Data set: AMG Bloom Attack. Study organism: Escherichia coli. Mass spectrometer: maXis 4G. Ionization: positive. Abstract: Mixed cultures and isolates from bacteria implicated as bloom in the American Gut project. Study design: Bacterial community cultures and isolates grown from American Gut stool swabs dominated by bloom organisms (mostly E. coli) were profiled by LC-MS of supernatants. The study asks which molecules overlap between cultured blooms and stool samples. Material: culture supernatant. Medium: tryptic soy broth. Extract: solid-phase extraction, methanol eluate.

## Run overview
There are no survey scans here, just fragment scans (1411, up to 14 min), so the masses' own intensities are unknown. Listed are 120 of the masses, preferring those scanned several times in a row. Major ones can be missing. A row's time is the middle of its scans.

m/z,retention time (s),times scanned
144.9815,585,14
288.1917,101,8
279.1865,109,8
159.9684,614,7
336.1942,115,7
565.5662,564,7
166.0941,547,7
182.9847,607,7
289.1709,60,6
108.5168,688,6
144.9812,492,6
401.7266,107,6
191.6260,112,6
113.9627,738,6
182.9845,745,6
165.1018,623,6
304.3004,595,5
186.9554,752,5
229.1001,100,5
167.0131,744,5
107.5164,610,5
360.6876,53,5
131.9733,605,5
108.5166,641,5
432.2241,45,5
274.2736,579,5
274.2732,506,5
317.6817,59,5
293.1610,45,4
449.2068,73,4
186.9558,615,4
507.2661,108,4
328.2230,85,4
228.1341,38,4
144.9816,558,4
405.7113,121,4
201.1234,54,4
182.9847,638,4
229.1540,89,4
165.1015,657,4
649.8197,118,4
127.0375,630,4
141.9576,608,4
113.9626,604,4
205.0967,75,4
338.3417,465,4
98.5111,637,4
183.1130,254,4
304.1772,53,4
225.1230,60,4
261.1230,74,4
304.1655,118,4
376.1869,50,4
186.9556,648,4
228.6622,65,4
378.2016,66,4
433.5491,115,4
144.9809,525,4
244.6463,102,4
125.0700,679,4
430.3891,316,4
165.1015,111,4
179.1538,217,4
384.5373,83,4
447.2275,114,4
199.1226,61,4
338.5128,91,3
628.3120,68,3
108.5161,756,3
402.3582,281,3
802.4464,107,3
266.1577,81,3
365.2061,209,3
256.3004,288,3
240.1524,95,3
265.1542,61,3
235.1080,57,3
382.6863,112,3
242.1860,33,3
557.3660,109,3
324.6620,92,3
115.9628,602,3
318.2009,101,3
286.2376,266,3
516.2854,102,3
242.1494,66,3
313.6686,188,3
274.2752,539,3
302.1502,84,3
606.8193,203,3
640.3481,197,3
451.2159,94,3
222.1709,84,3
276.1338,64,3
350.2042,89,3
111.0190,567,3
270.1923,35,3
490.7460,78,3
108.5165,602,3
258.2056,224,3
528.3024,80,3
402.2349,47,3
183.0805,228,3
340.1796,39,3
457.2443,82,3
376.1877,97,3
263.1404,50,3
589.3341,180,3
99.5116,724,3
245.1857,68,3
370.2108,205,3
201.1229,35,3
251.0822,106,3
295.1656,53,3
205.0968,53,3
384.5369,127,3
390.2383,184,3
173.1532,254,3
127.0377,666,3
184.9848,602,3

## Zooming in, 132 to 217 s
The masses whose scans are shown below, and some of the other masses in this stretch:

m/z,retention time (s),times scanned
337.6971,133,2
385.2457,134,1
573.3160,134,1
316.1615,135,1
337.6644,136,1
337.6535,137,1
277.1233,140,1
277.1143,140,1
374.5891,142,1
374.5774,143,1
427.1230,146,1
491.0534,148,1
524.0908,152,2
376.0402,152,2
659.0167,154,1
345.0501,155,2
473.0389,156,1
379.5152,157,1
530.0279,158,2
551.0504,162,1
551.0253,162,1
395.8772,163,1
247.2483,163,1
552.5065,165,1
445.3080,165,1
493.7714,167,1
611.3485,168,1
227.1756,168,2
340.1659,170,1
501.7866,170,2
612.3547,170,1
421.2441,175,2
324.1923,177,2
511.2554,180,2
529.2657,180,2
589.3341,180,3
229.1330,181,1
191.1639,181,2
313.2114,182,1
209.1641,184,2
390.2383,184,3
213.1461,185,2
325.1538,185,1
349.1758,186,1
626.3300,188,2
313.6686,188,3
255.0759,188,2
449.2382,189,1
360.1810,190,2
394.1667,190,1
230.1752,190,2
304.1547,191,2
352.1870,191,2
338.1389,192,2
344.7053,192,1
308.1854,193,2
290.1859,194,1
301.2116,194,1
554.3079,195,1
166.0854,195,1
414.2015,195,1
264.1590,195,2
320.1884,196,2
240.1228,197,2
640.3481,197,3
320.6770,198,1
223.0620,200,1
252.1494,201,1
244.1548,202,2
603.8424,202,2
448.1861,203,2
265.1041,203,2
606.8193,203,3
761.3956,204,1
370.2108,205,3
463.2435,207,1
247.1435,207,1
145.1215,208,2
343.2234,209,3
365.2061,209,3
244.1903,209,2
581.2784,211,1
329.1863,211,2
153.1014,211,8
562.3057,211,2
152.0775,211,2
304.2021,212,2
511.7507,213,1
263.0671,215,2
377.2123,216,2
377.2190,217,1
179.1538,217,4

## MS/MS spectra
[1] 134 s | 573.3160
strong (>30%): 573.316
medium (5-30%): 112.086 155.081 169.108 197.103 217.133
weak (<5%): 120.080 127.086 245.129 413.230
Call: Tentatively NC(N)=NCCCC(N)C(=O)NCC(=O)N1CCCC1C(=O)NC(Cc1ccccc1)C(=O)N1CCCC1C(=O)O or a related isomer (C27H40N8O6, [M+H]+). Estimated probability 0.52. Likely class: Polypeptides.
Fragment ions: 112.086 = C5H10N3+ | 120.080 = C8H10N+ | 127.086 = C6H11N2O+ | 155.081 = C7H11N2O2+ | 169.108 = C7H13N4O+ | 217.133 = C13H17N2O+ | 573.316 = C27H41N8O6+ (precursor)
Chance of each structure for C27H40N8O6 [M+H]+: NC(N)=NCCCC(N)C(=O)NCC(=O)N1CCCC1C(=O)NC(Cc1ccccc1)C(=O)N1CCCC1C(=O)O, p=0.14 | not listed, p=0.86

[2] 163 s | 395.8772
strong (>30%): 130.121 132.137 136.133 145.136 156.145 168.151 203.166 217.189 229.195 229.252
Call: Fragments with one fitting formula: 132.137 C7H18NO+.

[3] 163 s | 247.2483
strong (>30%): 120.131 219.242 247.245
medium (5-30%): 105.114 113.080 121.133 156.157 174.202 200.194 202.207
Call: Fragments with one fitting formula: 105.114 C3H13N4+.

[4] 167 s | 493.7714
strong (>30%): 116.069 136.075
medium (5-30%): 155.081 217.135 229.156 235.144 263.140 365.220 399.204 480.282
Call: Fragments with one fitting formula: 116.069 C5H10NO2+.

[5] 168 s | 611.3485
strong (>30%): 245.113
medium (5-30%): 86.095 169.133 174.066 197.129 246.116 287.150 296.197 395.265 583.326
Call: Fragments with one fitting formula: 86.095 C5H12N+.

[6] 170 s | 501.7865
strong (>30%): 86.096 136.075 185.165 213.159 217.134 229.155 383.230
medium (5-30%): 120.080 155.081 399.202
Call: Fragments with one fitting formula: 120.080 C8H10N+, 86.096 C5H12N+. Commonly read as 120.080 (phenylalanine immonium), 86.096 (leucine or isoleucine immonium), though other structures fit.

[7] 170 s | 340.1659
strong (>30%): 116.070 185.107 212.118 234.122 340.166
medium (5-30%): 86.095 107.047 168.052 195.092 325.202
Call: C19H22N3O3+; most likely C19H21N3O3 as [M+H]+. No structure assigned. A better scan would help confirm this. Estimated probability 0.75.
Fragment ions: 86.095 = C5H12N+ | 116.070 = C5H10NO2+ | 185.107 = C12H13N2+ | 195.092 = C13H11N2+ | 234.122 = C12H16N3O2+ | 340.166 = C19H22N3O3+ (precursor)

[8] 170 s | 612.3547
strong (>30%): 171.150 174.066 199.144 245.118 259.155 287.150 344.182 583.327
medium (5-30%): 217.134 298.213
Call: Fragments with one fitting formula: 171.150 C9H19N2O+.

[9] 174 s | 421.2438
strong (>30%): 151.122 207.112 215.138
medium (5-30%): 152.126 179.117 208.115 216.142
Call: C21H33N4O5+; most likely C21H32N4O5 as [M+H]+. No structure assigned. Estimated probability 0.84. Likely class: Carboxylic acids and derivatives.
Fragment ions: 151.122 = C9H15N2+ | 179.117 = C10H15N2O+ | 207.112 = C11H15N2O2+ | 215.138 = C10H19N2O3+

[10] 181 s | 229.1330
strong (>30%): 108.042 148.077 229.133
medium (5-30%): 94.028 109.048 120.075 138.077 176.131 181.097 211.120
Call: Best ion formula, uncertain: C14H17N2O+. A better scan would help confirm this.

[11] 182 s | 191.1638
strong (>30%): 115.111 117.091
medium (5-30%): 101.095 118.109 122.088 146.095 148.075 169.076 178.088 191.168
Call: C10H23O3+; most likely C10H22O3 as [M+H]+. No structure assigned. A better scan would help confirm this. Estimated probability 0.90.
Fragment ions: 101.095 = C6H13O+ (C4H10O2 lost) | 115.111 = C7H15O+ (C3H8O2 lost) | 117.091 = C6H13O2+ (C4H10O lost)

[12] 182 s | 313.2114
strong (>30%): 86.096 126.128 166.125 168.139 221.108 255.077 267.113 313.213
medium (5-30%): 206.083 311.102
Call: Fragments with one fitting formula: 126.128 C8H16N+, 86.096 C5H12N+. Commonly read as 86.096 (leucine or isoleucine immonium), though other structures fit.

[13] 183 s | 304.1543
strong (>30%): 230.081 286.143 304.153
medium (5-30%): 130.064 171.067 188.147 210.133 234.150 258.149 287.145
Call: Best ion formula, uncertain: C17H22NO4+. A better scan would help confirm this. Estimated probability 0.87.
Fragment ions: 130.064 = C9H8N+ | 230.081 = C13H12NO3+ (C4H10O lost) | 258.149 = C16H20NO2+ (CH2O2 lost) | 286.143 = C17H20NO3+ (H2O lost) | 304.153 = C17H22NO4+ (precursor)
Chance of each structure: Hydromorphinol, CN1CCC23c4c5ccc(O)c4OC2C(O)CCC3(O)C1C5 as [M+H]+, p=0.10 | CCCCOC=c1cc2c(cc1CC)=C(O)C(C(=O)O)=CN2 as [M+H]+, p=0.05 | CCc1cc2c(cc1=COCC(C)C)NC=C(C(=O)O)C=2O as [M+H]+, p=0.04 | Balfourodinium, COC1=C2CC(C(C)(C)O)[O+]=C2N(C)c2c(OC)cccc21 as [M]+, p=0.03 | not listed, p=0.78

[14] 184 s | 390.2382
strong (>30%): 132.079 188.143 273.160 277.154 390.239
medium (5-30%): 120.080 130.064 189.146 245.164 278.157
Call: Best ion formula, uncertain: C21H32N3O4+. Estimated probability 0.78.
Fragment ions: 120.080 = C8H10N+ | 130.064 = C9H8N+ | 132.079 = C9H10N+ | 188.143 = C13H18N+ | 245.164 = C15H21N2O+ | 273.160 = C16H21N2O2+ | 390.239 = C21H32N3O4+ (precursor)

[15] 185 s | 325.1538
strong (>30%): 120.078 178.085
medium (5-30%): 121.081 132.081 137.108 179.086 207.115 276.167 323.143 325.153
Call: C19H21N2O3+; most likely C19H20N2O3 as [M+H]+. No structure assigned. Estimated probability 0.88.
Fragment ions: 120.078 = C8H10N+ | 132.081 = C9H10N+ | 178.085 = C10H12NO2+ | 207.115 = C16H15+ | 325.153 = C19H21N2O3+ (precursor)
Chance of each structure for C19H20N2O3 [M+H]+: NC(Cc1ccccc1)C(=O)N1Cc2ccccc2CC1C(=O)O, p=0.48 | O=C(O)C(Cc1ccccc1)NC(=O)C1Cc2ccccc2CN1, p=0.14 | not listed, p=0.38

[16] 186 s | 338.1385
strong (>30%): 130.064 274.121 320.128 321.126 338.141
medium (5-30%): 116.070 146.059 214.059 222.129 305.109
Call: Best ion formula, uncertain: C20H20NO4+. Estimated probability 0.78.
Fragment ions: 116.070 = C5H10NO2+ | 130.064 = C9H8N+ | 146.059 = C9H8NO+ | 274.121 = C19H16NO+ (CH2O2 + H2O lost) | 320.128 = C20H18NO3+ (H2O lost)

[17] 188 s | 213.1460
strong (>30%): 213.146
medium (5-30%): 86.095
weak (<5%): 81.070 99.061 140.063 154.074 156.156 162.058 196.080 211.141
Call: Elutes with scan 11, and the two masses fit one molecule, C10H22O3, as [M+H]+ there and [M+Na]+ here. Without that clue: Not annotated.

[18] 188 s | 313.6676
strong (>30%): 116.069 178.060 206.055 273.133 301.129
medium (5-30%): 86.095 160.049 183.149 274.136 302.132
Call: Fragments with one fitting formula: 86.095 C5H12N+. Commonly read as 86.095 (leucine or isoleucine immonium), though other structures fit.

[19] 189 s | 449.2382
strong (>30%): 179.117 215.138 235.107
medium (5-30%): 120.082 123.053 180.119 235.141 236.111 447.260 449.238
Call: C22H33N4O6+; most likely C22H32N4O6 as [M+H]+. No structure assigned. Estimated probability 0.79.
Fragment ions: 120.082 = C8H10N+ | 123.053 = C6H7N2O+ | 179.117 = C10H15N2O+ | 215.138 = C10H19N2O3+ | 235.107 = C12H15N2O3+ | 449.238 = C22H33N4O6+ (precursor)

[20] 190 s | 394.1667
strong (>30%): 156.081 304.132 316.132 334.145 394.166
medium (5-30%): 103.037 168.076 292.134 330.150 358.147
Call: Best ion formula, uncertain: C23H24NO5+. Estimated probability 0.68.
Fragment ions: 103.037 = C4H7O3+ | 156.081 = C11H10N+ | 292.134 = C19H18NO2+ | 304.132 = C20H18NO2+ (C3H6O3 lost) | 316.132 = C21H18NO2+ (C2H6O3 lost) | 330.150 = C22H20NO2+ (CH2O2 + H2O lost) | 334.145 = C21H20NO3+ (C2H4O2 lost) | 394.166 = C23H24NO5+ (precursor)

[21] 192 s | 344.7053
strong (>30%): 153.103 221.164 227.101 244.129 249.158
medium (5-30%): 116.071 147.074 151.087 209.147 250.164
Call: Fragments with one fitting formula: 116.071 C5H10NO2+.

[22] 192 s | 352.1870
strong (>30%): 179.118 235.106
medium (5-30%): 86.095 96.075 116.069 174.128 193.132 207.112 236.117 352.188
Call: Tentative formulas, best first: C17H26N3O5+ 0.14. Fragments with one fitting formula: 116.069 C5H10NO2+, 86.095 C5H12N+. Commonly read as 86.095 (leucine or isoleucine immonium), though other structures fit.

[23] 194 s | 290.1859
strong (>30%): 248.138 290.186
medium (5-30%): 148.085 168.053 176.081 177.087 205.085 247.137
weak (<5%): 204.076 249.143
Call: C16H24N3O2+; most likely C16H23N3O2 as [M+H]+. No structure assigned. Estimated probability 0.70.
Fragment ions: 148.085 = C8H10N3+ | 176.081 = C9H10N3O+ | 204.076 = C10H10N3O2+ (C6H14 lost) | 248.138 = C13H18N3O2+ (C3H6 lost) | 290.186 = C16H24N3O2+ (precursor)

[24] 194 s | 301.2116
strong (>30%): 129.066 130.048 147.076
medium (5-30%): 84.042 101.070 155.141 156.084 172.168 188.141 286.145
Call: Tentatively Gln-C10:0, CCCCCCCCCC(=O)NC(CCC(N)=O)C(=O)O or a related isomer (C15H28N2O4, [M+H]+). Estimated probability 0.66. Likely class: Carboxylic acids and derivatives.
Fragment ions: 101.070 = C4H9N2O+ | 129.066 = C5H9N2O2+ | 130.048 = C5H8NO3+ | 147.076 = C5H11N2O3+ | 155.141 = C10H19O+ | 172.168 = C10H22NO+ | 188.141 = C13H18N+
Chance of each structure for C15H28N2O4 [M+H]+: Gln-C10:0, CCCCCCCCCC(=O)NC(CCC(N)=O)C(=O)O, p=0.21 | not listed, p=0.79

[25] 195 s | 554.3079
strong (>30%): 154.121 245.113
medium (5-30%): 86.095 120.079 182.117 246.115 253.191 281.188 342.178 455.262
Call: Fragments with one fitting formula: 86.095 C5H12N+. Commonly read as 86.095 (leucine or isoleucine immonium), though other structures fit.

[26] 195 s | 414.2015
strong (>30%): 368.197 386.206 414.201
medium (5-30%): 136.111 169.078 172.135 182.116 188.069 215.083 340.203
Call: C22H28N3O5+; most likely C22H27N3O5 as [M+H]+. No structure assigned. Estimated probability 0.76.
Fragment ions: 136.111 = C9H14N+ | 182.116 = C10H16NO2+ | 188.069 = C11H10NO2+ | 215.083 = C17H11+ | 340.203 = C20H26N3O2+ (C2H2O3 lost) | 368.197 = C21H26N3O3+ (CH2O2 lost) | 386.206 = C21H28N3O4+ (CO lost) | 414.201 = C22H28N3O5+ (precursor)

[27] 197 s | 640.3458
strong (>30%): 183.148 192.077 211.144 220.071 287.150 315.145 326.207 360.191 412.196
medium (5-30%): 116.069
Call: C32H46N7O7+; most likely C32H45N7O7 as [M+H]+. No structure assigned. Estimated probability 0.80. Likely class: Carboxylic acids and derivatives.
Fragment ions: 116.069 = C5H10NO2+ | 183.148 = C10H19N2O+ | 192.077 = C9H10N3O2+ | 211.144 = C11H19N2O2+ | 220.071 = C10H10N3O3+ | 412.196 = C21H26N5O4+

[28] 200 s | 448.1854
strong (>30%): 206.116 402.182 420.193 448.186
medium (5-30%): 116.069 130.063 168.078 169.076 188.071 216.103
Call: Best ion formula, uncertain: C25H26N3O5+. Estimated probability 0.82.
Fragment ions: 116.069 = C5H10NO2+ | 130.063 = C9H8N+ | 168.078 = C12H10N+ | 169.076 = C11H9N2+ | 188.071 = C11H10NO2+ | 206.116 = C12H16NO2+ | 402.182 = C24H24N3O3+ (CH2O2 lost) | 420.193 = C24H26N3O4+ (CO lost) | 448.186 = C25H26N3O5+ (precursor)

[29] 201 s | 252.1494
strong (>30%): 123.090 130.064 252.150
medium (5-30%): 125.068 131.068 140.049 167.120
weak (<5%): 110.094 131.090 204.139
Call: C16H18N3+; most likely C16H17N3 as [M+H]+. No structure assigned. Estimated probability 0.72. Likely class: Indoles and derivatives. A better scan would help confirm this.
Fragment ions: 123.090 = C7H11N2+ | 130.064 = C9H8N+ | 140.049 = C10H6N+ | 252.150 = C16H18N3+ (precursor)

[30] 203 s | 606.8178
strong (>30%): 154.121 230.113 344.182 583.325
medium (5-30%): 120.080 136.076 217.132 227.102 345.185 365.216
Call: Unknown.

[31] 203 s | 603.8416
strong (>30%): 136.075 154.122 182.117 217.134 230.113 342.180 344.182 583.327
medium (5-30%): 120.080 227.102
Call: Fragments with one fitting formula: 120.080 C8H10N+. Commonly read as 120.080 (phenylalanine immonium), though other structures fit.

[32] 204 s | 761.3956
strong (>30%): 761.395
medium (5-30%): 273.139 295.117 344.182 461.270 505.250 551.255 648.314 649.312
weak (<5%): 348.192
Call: C37H54N8NaO8+; most likely C37H54N8O8 as [M+Na]+. No structure assigned. This ion alone may not settle the call. Estimated probability 0.74.

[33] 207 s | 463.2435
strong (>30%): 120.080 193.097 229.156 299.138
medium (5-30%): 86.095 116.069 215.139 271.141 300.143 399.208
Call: Tentative formulas, best first: C24H35N2O7+ 0.16. Fragments with one fitting formula: 116.069 C5H10NO2+, 86.095 C5H12N+. Commonly read as 86.095 (leucine or isoleucine immonium), though other structures fit.

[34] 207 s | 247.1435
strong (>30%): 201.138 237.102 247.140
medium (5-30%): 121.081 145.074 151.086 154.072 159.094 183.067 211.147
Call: Best ion formula, uncertain: C14H19N2O2+.

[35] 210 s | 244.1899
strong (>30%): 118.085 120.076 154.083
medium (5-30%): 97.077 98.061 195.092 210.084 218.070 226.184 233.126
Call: C13H26NO3+; most likely C13H25NO3 as [M+H]+. No structure assigned. Some main peaks are unassigned, so the spectrum may be mixed.

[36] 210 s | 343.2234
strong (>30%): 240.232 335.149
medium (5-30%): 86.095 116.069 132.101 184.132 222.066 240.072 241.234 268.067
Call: Best ion formula, uncertain: C17H31N2O5+. Estimated probability 0.69.
Fragment ions: 86.095 = C5H12N+ | 116.069 = C5H10NO2+ | 132.101 = C6H14NO2+ | 184.132 = C10H18NO2+ | 240.232 = C15H30NO+

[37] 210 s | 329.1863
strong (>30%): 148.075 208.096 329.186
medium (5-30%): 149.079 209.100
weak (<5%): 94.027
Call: Best ion formula, uncertain: C19H25N2O3+. Estimated probability 0.67.
Fragment ions: 94.027 = C5H4NO+ | 148.075 = C9H10NO+ | 208.096 = C11H14NO3+ | 329.186 = C19H25N2O3+ (precursor)

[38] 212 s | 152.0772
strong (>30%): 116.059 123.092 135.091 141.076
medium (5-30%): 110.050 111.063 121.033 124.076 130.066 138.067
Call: Unknown.

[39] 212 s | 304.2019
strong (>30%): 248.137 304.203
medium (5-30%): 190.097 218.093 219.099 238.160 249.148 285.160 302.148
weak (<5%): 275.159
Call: C17H26N3O2+; most likely C17H25N3O2 as [M+H]+. No structure assigned. A better scan would help confirm this. Estimated probability 0.73.
Fragment ions: 190.097 = C10H12N3O+ | 218.093 = C11H12N3O2+ (C6H14 lost) | 248.137 = C13H18N3O2+ (C4H8 lost) | 304.203 = C17H26N3O2+ (precursor)

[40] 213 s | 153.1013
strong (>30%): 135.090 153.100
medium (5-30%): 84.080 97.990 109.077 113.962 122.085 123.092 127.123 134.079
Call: C8H13N2O+; most likely C8H12N2O as [M+H]+. No structure assigned. A better scan would help confirm this. Estimated probability 0.90.
Fragment ions: 84.080 = C5H10N+ (C3H3NO lost) | 123.092 = C7H11N2+ (CH2O lost) | 135.090 = C8H11N2+ (H2O lost) | 153.100 = C8H13N2O+ (precursor)

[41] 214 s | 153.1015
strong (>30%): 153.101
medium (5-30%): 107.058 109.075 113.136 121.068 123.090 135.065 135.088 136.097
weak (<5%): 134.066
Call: Composition C8H13N2O+; not identified further. A better scan would help confirm this.

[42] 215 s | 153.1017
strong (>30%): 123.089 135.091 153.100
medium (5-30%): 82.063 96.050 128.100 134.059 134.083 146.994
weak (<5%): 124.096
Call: Composition C8H13N2O+; not identified further. A better scan would help confirm this.

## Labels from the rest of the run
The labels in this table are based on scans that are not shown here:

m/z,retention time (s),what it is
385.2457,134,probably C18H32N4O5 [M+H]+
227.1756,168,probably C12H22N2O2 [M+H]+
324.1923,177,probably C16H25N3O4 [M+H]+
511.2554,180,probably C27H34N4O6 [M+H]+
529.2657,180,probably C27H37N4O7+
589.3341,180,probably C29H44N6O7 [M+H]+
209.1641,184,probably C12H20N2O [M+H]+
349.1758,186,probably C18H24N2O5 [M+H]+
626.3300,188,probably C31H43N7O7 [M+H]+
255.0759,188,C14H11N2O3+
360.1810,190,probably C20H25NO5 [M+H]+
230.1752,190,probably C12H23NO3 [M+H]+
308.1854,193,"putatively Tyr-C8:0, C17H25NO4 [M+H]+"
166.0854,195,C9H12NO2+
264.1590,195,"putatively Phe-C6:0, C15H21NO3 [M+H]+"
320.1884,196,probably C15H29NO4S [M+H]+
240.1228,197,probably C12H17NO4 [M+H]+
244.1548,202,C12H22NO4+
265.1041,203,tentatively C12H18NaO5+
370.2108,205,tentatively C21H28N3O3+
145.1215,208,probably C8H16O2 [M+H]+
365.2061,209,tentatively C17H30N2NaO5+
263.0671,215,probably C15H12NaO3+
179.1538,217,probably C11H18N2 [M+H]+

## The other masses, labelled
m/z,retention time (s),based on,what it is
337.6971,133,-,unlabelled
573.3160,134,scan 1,"tentatively NC(N)=NCCCC(N)C(=O)NCC(=O)N1CCCC1C(=O)NC(Cc1ccccc1)C(=O)N1CCCC1C(=O)O or an isomer, C27H40N8O6 [M+H]+"
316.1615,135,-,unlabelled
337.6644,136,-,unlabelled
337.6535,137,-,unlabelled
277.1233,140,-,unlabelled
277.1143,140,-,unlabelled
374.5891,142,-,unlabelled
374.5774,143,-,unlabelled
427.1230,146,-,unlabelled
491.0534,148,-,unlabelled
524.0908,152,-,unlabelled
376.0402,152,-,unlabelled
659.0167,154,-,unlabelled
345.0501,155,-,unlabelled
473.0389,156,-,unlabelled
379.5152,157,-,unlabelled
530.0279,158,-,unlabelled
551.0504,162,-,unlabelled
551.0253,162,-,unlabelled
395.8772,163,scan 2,unlabelled
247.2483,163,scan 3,unlabelled
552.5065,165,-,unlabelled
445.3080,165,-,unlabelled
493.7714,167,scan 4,unlabelled
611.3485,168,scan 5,unlabelled
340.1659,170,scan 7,probably C19H21N3O3 [M+H]+
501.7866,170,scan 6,unlabelled
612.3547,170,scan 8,unlabelled
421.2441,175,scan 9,probably C21H32N4O5 [M+H]+
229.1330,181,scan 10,tentatively C14H17N2O+
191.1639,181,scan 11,probably C10H22O3 [M+H]+
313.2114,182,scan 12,unlabelled
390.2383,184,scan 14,tentatively C21H32N3O4+
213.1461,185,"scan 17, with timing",probably [M+Na]+ of the molecule that gives 191.1639 (C10H22O3)
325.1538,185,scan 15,probably C19H20N2O3 [M+H]+
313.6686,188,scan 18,unlabelled
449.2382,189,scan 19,probably C22H32N4O6 [M+H]+
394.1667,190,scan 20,tentatively C23H24NO5+
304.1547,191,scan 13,tentatively C17H22NO4+
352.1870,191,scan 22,unlabelled
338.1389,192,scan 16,tentatively C20H20NO4+
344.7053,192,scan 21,unlabelled
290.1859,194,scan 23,probably C16H23N3O2 [M+H]+
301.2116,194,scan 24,"tentatively Gln-C10:0 or an isomer, C15H28N2O4 [M+H]+"
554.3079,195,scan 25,unlabelled
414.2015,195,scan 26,probably C22H27N3O5 [M+H]+
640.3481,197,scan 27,probably C32H45N7O7 [M+H]+
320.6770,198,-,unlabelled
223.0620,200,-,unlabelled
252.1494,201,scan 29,probably C16H17N3 [M+H]+
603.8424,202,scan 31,unlabelled
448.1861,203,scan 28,tentatively C25H26N3O5+
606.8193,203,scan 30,unlabelled
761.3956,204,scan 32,probably C37H54N8O8 [M+Na]+
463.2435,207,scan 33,unlabelled
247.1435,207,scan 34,tentatively C14H19N2O2+
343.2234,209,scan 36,tentatively C17H31N2O5+
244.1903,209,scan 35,probably C13H25NO3 [M+H]+ (the spectrum may be mixed)
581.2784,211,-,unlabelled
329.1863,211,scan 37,tentatively C19H25N2O3+
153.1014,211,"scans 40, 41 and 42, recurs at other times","probably C8H12N2O [M+H]+ (perhaps background, or a peak's tail)"
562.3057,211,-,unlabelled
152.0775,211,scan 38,unlabelled
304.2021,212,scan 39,probably C17H25N3O2 [M+H]+
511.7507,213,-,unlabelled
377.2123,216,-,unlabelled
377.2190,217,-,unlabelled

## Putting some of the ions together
- At 181 s, 2 masses probably come from one molecule, C10H22O3: 191.1639 [M+H]+ and 213.1461 [M+Na]+.